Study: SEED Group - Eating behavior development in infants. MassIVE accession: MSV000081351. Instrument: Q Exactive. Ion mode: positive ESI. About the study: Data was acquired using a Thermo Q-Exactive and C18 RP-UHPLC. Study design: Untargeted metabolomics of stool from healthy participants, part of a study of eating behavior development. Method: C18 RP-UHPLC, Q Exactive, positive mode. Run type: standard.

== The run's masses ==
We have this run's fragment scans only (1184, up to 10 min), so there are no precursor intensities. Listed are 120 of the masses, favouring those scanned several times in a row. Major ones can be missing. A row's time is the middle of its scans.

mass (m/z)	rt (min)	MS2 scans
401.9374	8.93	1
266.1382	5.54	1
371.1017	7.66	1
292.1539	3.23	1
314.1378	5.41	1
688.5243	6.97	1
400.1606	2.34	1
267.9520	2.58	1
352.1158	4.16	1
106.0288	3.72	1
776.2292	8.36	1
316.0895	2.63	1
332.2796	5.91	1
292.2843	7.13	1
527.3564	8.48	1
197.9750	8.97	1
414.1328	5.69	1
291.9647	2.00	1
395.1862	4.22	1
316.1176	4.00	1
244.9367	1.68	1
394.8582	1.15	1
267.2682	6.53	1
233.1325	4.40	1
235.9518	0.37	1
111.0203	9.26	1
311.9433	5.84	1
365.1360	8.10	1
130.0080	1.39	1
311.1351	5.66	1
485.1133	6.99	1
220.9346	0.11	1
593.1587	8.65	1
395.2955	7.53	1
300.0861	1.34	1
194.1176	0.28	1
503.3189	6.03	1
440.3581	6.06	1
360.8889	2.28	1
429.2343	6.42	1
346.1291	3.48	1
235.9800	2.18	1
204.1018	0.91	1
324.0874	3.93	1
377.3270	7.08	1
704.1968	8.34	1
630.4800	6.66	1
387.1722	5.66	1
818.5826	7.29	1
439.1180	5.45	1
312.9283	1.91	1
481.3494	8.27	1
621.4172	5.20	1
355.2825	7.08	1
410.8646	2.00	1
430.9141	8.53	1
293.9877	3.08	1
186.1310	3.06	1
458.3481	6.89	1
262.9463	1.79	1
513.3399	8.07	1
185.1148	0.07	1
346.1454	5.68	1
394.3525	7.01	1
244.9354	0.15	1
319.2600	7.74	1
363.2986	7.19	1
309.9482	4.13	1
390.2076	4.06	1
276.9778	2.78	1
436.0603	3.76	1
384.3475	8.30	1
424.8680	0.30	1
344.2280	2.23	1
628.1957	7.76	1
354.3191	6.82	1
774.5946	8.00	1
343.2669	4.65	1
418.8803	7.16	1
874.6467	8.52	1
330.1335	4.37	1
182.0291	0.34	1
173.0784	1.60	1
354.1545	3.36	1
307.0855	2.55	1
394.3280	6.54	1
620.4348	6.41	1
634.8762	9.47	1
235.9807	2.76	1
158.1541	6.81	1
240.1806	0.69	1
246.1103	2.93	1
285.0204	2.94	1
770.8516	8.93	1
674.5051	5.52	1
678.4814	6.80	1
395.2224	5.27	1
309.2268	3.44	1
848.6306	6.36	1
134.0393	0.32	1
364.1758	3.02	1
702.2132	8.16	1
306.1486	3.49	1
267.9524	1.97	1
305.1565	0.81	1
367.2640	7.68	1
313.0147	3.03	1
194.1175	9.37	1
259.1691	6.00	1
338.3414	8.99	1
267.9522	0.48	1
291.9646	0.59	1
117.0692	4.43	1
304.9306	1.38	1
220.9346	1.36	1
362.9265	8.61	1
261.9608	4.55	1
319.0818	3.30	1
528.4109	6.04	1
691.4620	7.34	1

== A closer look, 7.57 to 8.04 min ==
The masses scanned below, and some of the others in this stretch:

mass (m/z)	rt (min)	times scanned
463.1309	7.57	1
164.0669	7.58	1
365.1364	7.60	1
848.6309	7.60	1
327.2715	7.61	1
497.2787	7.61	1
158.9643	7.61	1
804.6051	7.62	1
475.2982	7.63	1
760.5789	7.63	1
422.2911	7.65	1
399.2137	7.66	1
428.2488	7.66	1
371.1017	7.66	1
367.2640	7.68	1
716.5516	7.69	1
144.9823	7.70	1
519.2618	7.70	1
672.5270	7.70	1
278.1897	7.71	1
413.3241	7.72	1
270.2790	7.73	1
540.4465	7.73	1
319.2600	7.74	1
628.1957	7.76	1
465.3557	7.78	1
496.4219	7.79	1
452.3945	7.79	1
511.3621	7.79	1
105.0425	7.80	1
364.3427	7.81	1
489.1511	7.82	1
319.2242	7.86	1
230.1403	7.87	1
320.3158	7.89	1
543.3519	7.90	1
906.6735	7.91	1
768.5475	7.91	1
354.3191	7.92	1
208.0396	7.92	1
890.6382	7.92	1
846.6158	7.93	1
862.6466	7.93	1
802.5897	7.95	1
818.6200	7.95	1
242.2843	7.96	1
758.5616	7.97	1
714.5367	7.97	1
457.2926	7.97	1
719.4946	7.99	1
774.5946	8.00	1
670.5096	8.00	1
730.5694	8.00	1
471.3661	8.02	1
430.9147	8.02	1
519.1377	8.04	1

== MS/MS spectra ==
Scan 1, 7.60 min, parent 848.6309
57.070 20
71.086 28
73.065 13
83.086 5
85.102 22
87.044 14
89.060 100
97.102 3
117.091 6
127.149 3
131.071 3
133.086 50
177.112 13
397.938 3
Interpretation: C42H90NO15+; most likely C42H86O15 as [M+NH4]+. No structure assigned. Class: Organooxygen compounds.
Assigned peaks: 177.112 = C8H17O4+ | 133.086 = C6H13O3+ | 117.091 = C6H13O2+ | 89.060 = C4H9O2+ | 87.044 = C4H7O2+ | 85.102 = C6H13+ | 83.086 = C6H11+ | 73.065 = C4H9O+ | 71.086 = C5H11+ | 57.070 = C4H9+

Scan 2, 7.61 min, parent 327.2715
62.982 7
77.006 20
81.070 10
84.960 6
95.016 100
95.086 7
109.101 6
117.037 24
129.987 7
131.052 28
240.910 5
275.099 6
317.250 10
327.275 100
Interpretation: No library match. Formula: undetermined. By mass alone: 109.101 C8H13+, 95.086 C7H11+, 81.070 C6H9+.

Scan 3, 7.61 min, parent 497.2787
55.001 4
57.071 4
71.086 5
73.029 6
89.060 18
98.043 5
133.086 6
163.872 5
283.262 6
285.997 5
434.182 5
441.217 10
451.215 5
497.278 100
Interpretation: The ion is C28H43NaO4P+. This ion alone may not settle the call.

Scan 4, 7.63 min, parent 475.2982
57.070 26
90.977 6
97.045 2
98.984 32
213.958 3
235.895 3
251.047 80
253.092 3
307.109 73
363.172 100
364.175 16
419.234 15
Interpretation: Tentatively bis(2,4-ditert-butylphenyl) hydrogen phosphate, CC(C)(C)c1ccc(OP(=O)(O)Oc2ccc(C(C)(C)C)cc2C(C)(C)C)c(C(C)(C)C)c1 (C28H43O4P, [M+H]+). Class: Organic phosphoric acids and derivatives.
Assigned peaks: 419.234 = C24H36O4P+ (C4H8 lost) | 363.172 = C20H28O4P+ (C8H16 lost) | 307.109 = C16H20O4P+ (C12H24 lost) | 251.047 = C12H12O4P+ | 98.984 = H4O4P+ | 57.070 = C4H9+
Chance of each structure for C28H43O4P [M+H]+: bis(2,4-ditert-butylphenyl) hydrogen phosphate, CC(C)(C)c1ccc(OP(=O)(O)Oc2ccc(C(C)(C)C)cc2C(C)(C)C)c(C(C)(C)C)c1, p=0.57 | something else, p=0.43

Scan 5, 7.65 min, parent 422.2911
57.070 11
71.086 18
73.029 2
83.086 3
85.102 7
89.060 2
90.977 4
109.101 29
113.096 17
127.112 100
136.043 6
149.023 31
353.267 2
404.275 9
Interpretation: Ion formula probably C24H40NO5+.
Assigned peaks: 149.023 = C8H5O3+ | 127.112 = C8H15O+ | 113.096 = C7H13O+ | 109.101 = C8H13+ | 85.102 = C6H13+ | 71.086 = C5H11+ | 57.070 = C4H9+

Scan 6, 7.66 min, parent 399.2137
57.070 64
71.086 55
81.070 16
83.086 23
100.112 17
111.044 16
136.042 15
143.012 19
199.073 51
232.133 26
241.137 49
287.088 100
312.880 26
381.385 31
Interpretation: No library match. Formula: undetermined. By mass alone: 100.112 C6H14N+, 83.086 C6H11+, 81.070 C6H9+, 71.086 C5H11+, 57.070 C4H9+.

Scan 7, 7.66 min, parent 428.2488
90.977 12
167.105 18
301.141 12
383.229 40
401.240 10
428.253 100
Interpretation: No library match. Formula: undetermined. Losses from the precursor: HCN to 401.240, CH3NO to 383.229.

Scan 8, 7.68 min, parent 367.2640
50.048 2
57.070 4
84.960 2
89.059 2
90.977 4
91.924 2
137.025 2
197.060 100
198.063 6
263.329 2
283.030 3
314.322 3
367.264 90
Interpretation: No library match. Formula candidates: C25H35O2+ 0.38.

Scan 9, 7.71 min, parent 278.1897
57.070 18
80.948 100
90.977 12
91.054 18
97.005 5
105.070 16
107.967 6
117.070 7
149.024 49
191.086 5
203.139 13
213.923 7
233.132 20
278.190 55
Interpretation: The ion is C20H24N+. Much of the strong signal is not assigned to this ion.

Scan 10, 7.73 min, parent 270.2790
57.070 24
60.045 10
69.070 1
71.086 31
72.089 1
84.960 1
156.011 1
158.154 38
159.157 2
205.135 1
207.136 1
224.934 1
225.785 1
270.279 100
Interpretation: C17H36NO+; most likely C17H35NO as [M+H]+. No structure assigned.
Assigned peaks: 270.279 = C17H36NO+ (precursor) | 158.154 = C9H20NO+ (C8H16 lost) | 71.086 = C5H11+ (C12H25NO lost) | 60.045 = C2H6NO+ | 57.070 = C4H9+
Chance of each structure for C17H35NO [M+H]+: N,N-bis(2-ethylhexyl)formamide, CCCCC(CC)CN(C=O)CC(CC)CCCC, p=0.24 | N,N-dioctylformamide, CCCCCCCCN(C=O)CCCCCCCC, p=0.06 | N-octylnonanamide, CCCCCCCCNC(=O)CCCCCCCC, p=0.04 | something else, p=0.66

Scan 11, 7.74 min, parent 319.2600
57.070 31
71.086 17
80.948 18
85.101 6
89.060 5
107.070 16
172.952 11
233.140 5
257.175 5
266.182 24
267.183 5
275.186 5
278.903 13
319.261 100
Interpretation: Ion formula probably C19H36NaO2+. This ion alone may not settle the call.

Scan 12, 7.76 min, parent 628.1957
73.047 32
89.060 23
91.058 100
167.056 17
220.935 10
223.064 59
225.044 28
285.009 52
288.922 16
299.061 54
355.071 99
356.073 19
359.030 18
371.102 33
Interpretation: Reads as siloxane background ion.

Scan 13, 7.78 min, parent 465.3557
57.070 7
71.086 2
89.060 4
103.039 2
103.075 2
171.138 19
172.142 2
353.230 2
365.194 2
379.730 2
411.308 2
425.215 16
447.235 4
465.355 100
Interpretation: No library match. Formula: undetermined. By mass alone: 103.039 C4H7O3+, 89.060 C4H9O2+, 71.086 C5H11+, 57.070 C4H9+. Possible markers: 89.060 (polyethylene glycol unit).

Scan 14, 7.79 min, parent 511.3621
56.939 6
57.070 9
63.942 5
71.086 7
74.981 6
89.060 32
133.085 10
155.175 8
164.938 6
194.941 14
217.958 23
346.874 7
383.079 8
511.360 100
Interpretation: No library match. Formula: undetermined. By mass alone: 89.060 C4H9O2+, 71.086 C5H11+, 57.070 C4H9+. Possible markers: 89.060 (polyethylene glycol unit).

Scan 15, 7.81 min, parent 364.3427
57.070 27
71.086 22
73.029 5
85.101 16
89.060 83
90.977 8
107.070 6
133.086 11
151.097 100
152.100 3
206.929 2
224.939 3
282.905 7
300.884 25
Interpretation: Tentatively 2-[2-(2-tetradecoxyethoxy)ethoxy]ethanol, CCCCCCCCCCCCCCOCCOCCOCCO or a related isomer (C20H42O4, [M+NH4]+). Class: Organooxygen compounds.
Assigned peaks: 151.097 = C6H15O4+ | 107.070 = C4H11O3+ | 85.101 = C6H13+ | 73.029 = C3H5O2+ | 71.086 = C5H11+ | 57.070 = C4H9+

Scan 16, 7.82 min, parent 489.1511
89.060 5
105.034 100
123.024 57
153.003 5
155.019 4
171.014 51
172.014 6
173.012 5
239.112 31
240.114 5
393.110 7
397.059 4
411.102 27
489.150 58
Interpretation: Ion formula probably C32H22FO4+.

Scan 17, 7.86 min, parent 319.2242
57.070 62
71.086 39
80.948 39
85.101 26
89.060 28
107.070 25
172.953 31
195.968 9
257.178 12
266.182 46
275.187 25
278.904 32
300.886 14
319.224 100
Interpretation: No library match. Formula: undetermined. By mass alone: 107.070 C4H11O3+, 89.060 C4H9O2+, 85.101 C6H13+, 71.086 C5H11+, 57.070 C4H9+. Possible markers: 89.060 (polyethylene glycol unit).

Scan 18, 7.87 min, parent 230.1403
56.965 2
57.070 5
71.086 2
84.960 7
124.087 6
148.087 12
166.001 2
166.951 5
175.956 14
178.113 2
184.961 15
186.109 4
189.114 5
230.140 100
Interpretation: Ion formula probably C12H16N5+. This spectrum alone may not be enough to confirm it.

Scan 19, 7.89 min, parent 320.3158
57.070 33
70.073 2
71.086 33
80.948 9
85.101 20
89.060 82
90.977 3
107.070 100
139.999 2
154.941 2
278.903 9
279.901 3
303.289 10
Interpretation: C18H42NO3+; most likely C18H38O3 as [M+NH4]+. No structure assigned.
Assigned peaks: 303.289 = C18H39O3+ (NH3 lost) | 107.070 = C4H11O3+ | 85.101 = C6H13+ | 71.086 = C5H11+ | 57.070 = C4H9+
Chance of each structure for C18H38O3 [M+NH4]+: 2-(2-tetradecoxyethoxy)ethanol, CCCCCCCCCCCCCCOCCOCCO, p=0.50 | something else, p=0.50

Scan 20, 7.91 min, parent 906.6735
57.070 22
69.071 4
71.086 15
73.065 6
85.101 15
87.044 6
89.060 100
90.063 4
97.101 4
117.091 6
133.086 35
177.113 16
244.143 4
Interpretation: C45H96NO16+; most likely C45H92O16 as [M+NH4]+. No structure assigned.
Assigned peaks: 177.113 = C8H17O4+ | 133.086 = C6H13O3+ | 117.091 = C6H13O2+ | 97.101 = C7H13+ | 89.060 = C4H9O2+ | 87.044 = C4H7O2+ | 85.101 = C6H13+ | 73.065 = C4H9O+ | 71.086 = C5H11+ | 57.070 = C4H9+
Chance of each structure for C45H92O16 [M+NH4]+: CCCCCCCCCCCCCCCOCCOCCOCCOCCOCCOCCOCCOCCOCCOCCOCCOCCOCCOCCOCCO, p=0.48 | something else, p=0.52

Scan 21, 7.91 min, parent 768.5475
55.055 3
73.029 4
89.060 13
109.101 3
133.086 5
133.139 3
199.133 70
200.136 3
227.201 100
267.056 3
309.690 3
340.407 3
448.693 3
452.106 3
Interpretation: C39H78NO13+; most likely C39H74O13 as [M+NH4]+. No structure assigned.
Assigned peaks: 227.201 = C14H27O2+ | 199.133 = C11H19O3+ | 133.086 = C6H13O3+ | 89.060 = C4H9O2+

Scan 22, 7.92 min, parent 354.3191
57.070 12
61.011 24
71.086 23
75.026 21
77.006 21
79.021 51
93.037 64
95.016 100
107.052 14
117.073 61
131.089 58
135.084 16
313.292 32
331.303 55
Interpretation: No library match. Formula: undetermined. By mass alone: 71.086 C5H11+, 57.070 C4H9+.

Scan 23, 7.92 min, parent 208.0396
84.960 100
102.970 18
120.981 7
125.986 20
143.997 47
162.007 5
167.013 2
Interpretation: Probably not a sample metabolite as such: calcium adduct ion, CaC7H10N3O2+.

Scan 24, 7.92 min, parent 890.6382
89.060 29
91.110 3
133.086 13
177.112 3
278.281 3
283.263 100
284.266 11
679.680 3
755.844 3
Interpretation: [M+NH4]+ of C44H88O16; probably CCCCCCCCCCCCCCCC(=O)OCCOCCOCCOCCOCCOCCOCCOCCOCCOCCOCCOCCOCCOCCO or a near isomer.
Assigned peaks: 283.263 = C18H35O2+ | 133.086 = C6H13O3+ | 89.060 = C4H9O2+

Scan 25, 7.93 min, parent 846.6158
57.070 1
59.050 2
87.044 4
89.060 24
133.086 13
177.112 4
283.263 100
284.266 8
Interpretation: Tentatively CCCCCCCCCCCCCCCC(=O)OCCOCCOCCOCCOCCOCCOCCOCCOCCOCCOCCOCCOCCO or a related isomer (C42H84O15, [M+NH4]+). Class: Fatty Acyls.
Assigned peaks: 283.263 = C18H35O2+ | 133.086 = C6H13O3+ | 89.060 = C4H9O2+

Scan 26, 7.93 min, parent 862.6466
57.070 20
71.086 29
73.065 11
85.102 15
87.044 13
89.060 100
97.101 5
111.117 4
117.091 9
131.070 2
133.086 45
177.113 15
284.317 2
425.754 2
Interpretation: Tentatively CCCCCCCCCCCCCCCOCCOCCOCCOCCOCCOCCOCCOCCOCCOCCOCCOCCOCCOCCO or a related isomer (C43H88O15, [M+NH4]+). Class: Organooxygen compounds.
Assigned peaks: 177.113 = C8H17O4+ | 133.086 = C6H13O3+ | 117.091 = C6H13O2+ | 111.117 = C8H15+ | 97.101 = C7H13+ | 89.060 = C4H9O2+ | 87.044 = C4H7O2+ | 85.102 = C6H13+ | 73.065 = C4H9O+ | 71.086 = C5H11+ | 57.070 = C4H9+

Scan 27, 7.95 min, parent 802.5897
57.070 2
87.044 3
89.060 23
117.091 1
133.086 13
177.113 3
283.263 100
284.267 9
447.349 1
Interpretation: C40H84NO14+; most likely C40H80O14 as [M+NH4]+. No structure assigned. Class: Fatty Acyls.
Assigned peaks: 283.263 = C18H35O2+ | 133.086 = C6H13O3+ | 89.060 = C4H9O2+
Chance of each structure for C40H80O14 [M+NH4]+: CCCCCCCCCCCCCCCC(=O)OCCOCCOCCOCCOCCOCCOCCOCCOCCOCCOCCOCCO, p=0.56 | something else, p=0.44

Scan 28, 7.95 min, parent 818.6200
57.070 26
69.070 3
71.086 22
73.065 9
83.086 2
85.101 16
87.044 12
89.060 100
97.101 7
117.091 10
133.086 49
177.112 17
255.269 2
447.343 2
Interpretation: Tentatively CCCCCCCCCCCCCCCOCCOCCOCCOCCOCCOCCOCCOCCOCCOCCOCCOCCOCCO or a related isomer (C41H84O14, [M+NH4]+). Class: Organooxygen compounds.
Assigned peaks: 177.112 = C8H17O4+ | 133.086 = C6H13O3+ | 117.091 = C6H13O2+ | 97.101 = C7H13+ | 89.060 = C4H9O2+ | 87.044 = C4H7O2+ | 85.101 = C6H13+ | 73.065 = C4H9O+ | 71.086 = C5H11+ | 57.070 = C4H9+

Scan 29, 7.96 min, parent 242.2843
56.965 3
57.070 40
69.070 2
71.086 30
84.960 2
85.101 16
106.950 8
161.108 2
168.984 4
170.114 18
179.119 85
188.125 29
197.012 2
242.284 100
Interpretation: The ion is C16H36N+.

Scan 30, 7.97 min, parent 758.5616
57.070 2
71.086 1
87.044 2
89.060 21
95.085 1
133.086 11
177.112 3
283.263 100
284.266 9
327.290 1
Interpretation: Tentatively CCCCCCCCCCCCCCCC(=O)OCCOCCOCCOCCOCCOCCOCCOCCOCCOCCOCCO or a related isomer (C38H76O13, [M+NH4]+). Class: Fatty Acyls.
Assigned peaks: 283.263 = C18H35O2+ | 133.086 = C6H13O3+ | 89.060 = C4H9O2+
Chance of each structure for C38H76O13 [M+NH4]+: CCCCCCCCCCCCCCCC(=O)OCCOCCOCCOCCOCCOCCOCCOCCOCCOCCOCCO, p=0.42 | something else, p=0.58

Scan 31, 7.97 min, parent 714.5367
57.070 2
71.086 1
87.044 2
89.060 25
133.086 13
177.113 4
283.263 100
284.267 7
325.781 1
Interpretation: Tentatively CCCCCCCCCCCCCCCC(=O)OCCOCCOCCOCCOCCOCCOCCOCCOCCOCCO or a related isomer (C36H72O12, [M+NH4]+). Class: Fatty Acyls.
Assigned peaks: 283.263 = C18H35O2+ | 133.086 = C6H13O3+ | 89.060 = C4H9O2+
Chance of each structure for C36H72O12 [M+NH4]+: CCCCCCCCCCCCCCCC(=O)OCCOCCOCCOCCOCCOCCOCCOCCOCCOCCO, p=0.43 | something else, p=0.57

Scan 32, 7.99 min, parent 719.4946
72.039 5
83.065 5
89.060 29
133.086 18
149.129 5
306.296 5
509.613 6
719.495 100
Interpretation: Appears at about the same time as scan 31, and the two masses fit one molecule, C36H72O12, as [M+NH4]+ there and [M+Na]+ here. Tentatively CCCCCCCCCCCCCCCC(=O)OCCOCCOCCOCCOCCOCCOCCOCCOCCOCCO or a related isomer (C36H72O12, [M+Na]+). Class: Fatty Acyls. This ion alone may not settle the call.
Assigned peaks: 719.495 = C36H72NaO12+ (precursor) | 133.086 = C6H13O3+ | 89.060 = C4H9O2+

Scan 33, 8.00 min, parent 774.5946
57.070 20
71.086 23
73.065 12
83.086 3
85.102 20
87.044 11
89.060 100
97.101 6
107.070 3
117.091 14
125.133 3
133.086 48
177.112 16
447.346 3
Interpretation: Tentatively CCCCCCCCCCCCCCCOCCOCCOCCOCCOCCOCCOCCOCCOCCOCCOCCOCCO or a related isomer (C39H80O13, [M+NH4]+). Class: Organooxygen compounds.
Assigned peaks: 177.112 = C8H17O4+ | 133.086 = C6H13O3+ | 117.091 = C6H13O2+ | 97.101 = C7H13+ | 89.060 = C4H9O2+ | 87.044 = C4H7O2+ | 85.102 = C6H13+ | 73.065 = C4H9O+ | 71.086 = C5H11+ | 57.070 = C4H9+

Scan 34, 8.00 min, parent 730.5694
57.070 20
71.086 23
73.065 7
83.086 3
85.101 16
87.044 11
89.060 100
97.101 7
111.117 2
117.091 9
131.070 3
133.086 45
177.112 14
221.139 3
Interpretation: Tentatively CCCCCCCCCCCCCCCOCCOCCOCCOCCOCCOCCOCCOCCOCCOCCOCCO or a related isomer (C37H76O12, [M+NH4]+).
Assigned peaks: 177.112 = C8H17O4+ | 133.086 = C6H13O3+ | 117.091 = C6H13O2+ | 97.101 = C7H13+ | 89.060 = C4H9O2+ | 87.044 = C4H7O2+ | 85.101 = C6H13+ | 73.065 = C4H9O+ | 71.086 = C5H11+ | 57.070 = C4H9+

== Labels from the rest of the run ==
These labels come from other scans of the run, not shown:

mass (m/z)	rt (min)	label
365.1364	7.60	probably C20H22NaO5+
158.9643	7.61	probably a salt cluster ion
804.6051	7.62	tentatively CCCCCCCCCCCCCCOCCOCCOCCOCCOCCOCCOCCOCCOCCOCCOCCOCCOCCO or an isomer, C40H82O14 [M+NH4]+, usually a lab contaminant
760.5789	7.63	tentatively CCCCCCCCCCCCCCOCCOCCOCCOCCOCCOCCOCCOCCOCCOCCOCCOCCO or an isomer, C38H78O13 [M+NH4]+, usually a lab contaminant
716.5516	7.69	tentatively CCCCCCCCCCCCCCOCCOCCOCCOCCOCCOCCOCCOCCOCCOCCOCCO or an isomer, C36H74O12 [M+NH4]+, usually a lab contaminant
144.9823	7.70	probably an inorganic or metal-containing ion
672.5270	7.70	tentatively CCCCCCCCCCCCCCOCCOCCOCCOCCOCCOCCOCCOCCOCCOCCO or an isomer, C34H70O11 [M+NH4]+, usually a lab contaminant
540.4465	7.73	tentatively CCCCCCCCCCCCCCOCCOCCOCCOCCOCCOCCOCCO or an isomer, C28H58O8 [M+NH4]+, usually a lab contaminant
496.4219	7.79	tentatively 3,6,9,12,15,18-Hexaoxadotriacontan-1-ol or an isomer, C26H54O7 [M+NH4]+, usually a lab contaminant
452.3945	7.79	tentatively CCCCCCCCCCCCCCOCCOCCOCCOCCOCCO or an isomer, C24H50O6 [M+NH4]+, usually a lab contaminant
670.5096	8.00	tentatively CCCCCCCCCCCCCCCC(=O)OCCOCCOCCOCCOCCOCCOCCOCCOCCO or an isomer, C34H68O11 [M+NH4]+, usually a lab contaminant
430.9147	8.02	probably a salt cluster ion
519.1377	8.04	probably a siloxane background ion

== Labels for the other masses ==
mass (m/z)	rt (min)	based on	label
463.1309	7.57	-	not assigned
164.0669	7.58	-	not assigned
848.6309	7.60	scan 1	probably C42H86O15 [M+NH4]+
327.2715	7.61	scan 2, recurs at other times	not assigned (perhaps background, or a peak's tail)
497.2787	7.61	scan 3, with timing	probably [M+Na]+ of the molecule that gives 475.2982 (C28H43O4P), usually a lab contaminant
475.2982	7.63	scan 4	tentatively bis(2,4-ditert-butylphenyl) hydrogen phosphate, C28H43O4P [M+H]+, usually a lab contaminant
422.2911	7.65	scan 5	tentatively C24H40NO5+
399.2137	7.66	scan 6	not assigned
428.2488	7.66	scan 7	not assigned
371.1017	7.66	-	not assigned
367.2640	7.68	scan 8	not assigned
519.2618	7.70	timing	probably [M+2Na-H]+ of the molecule that gives 475.2982 (C28H43O4P), usually a lab contaminant
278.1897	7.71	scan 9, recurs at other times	probably C20H24N+ (the spectrum may be mixed) (perhaps background, or a peak's tail)
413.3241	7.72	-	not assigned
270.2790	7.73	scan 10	probably C17H35NO [M+H]+
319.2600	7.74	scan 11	tentatively C19H36NaO2+
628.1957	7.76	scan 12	probably a siloxane background ion
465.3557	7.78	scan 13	not assigned
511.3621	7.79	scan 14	not assigned
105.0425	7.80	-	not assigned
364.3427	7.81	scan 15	tentatively 2-[2-(2-tetradecoxyethoxy)ethoxy]ethanol or an isomer, C20H42O4 [M+NH4]+, usually a lab contaminant
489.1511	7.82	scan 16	tentatively C32H22FO4+
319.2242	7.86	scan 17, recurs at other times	not assigned (perhaps background, or a peak's tail)
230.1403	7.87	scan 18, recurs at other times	tentatively C12H16N5+ (perhaps background, or a peak's tail)
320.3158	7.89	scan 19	probably C18H38O3 [M+NH4]+
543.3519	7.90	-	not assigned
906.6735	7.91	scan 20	probably C45H92O16 [M+NH4]+, in a PEG-type series, so probably a contaminant
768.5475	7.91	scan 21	probably C39H74O13 [M+NH4]+
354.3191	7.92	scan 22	not assigned
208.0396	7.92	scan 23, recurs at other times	probably a calcium adduct ion (perhaps background, or a peak's tail)
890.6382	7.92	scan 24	likely CCCCCCCCCCCCCCCC(=O)OCCOCCOCCOCCOCCOCCOCCOCCOCCOCCOCCOCCOCCOCCO or an isomer, C44H88O16 [M+NH4]+, usually a lab contaminant
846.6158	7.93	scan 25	tentatively CCCCCCCCCCCCCCCC(=O)OCCOCCOCCOCCOCCOCCOCCOCCOCCOCCOCCOCCOCCO or an isomer, C42H84O15 [M+NH4]+, usually a lab contaminant
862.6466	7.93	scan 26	tentatively CCCCCCCCCCCCCCCOCCOCCOCCOCCOCCOCCOCCOCCOCCOCCOCCOCCOCCOCCO or an isomer, C43H88O15 [M+NH4]+, usually a lab contaminant
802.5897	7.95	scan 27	probably C40H80O14 [M+NH4]+
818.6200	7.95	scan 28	tentatively CCCCCCCCCCCCCCCOCCOCCOCCOCCOCCOCCOCCOCCOCCOCCOCCOCCOCCO or an isomer, C41H84O14 [M+NH4]+, usually a lab contaminant
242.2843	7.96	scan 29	probably C16H36N+
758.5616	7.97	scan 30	tentatively CCCCCCCCCCCCCCCC(=O)OCCOCCOCCOCCOCCOCCOCCOCCOCCOCCOCCO or an isomer, C38H76O13 [M+NH4]+, usually a lab contaminant
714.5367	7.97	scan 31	tentatively CCCCCCCCCCCCCCCC(=O)OCCOCCOCCOCCOCCOCCOCCOCCOCCOCCO or an isomer, C36H72O12 [M+NH4]+, usually a lab contaminant
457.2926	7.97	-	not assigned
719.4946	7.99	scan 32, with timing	probably [M+Na]+ of the molecule that gives 714.5367 (C36H72O12), usually a lab contaminant
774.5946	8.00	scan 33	tentatively CCCCCCCCCCCCCCCOCCOCCOCCOCCOCCOCCOCCOCCOCCOCCOCCOCCO or an isomer, C39H80O13 [M+NH4]+, usually a lab contaminant
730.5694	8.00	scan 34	tentatively CCCCCCCCCCCCCCCOCCOCCOCCOCCOCCOCCOCCOCCOCCOCCOCCO or an isomer, C37H76O12 [M+NH4]+, usually a lab contaminant
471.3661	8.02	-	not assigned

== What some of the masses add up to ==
- At 7.63 min, 3 masses probably come from one molecule, tentatively bis(2,4-ditert-butylphenyl) hydrogen phosphate (C28H43O4P), usually a lab contaminant: 475.2982 [M+H]+, 497.2787 [M+Na]+ and 519.2618 [M+2Na-H]+.
- At 7.97 min, 2 masses probably come from one molecule, tentatively CCCCCCCCCCCCCCCC(=O)OCCOCCOCCOCCOCCOCCOCCOCCOCCOCCO or an isomer (C36H72O12), usually a lab contaminant: 714.5367 [M+NH4]+ and 719.4946 [M+Na]+.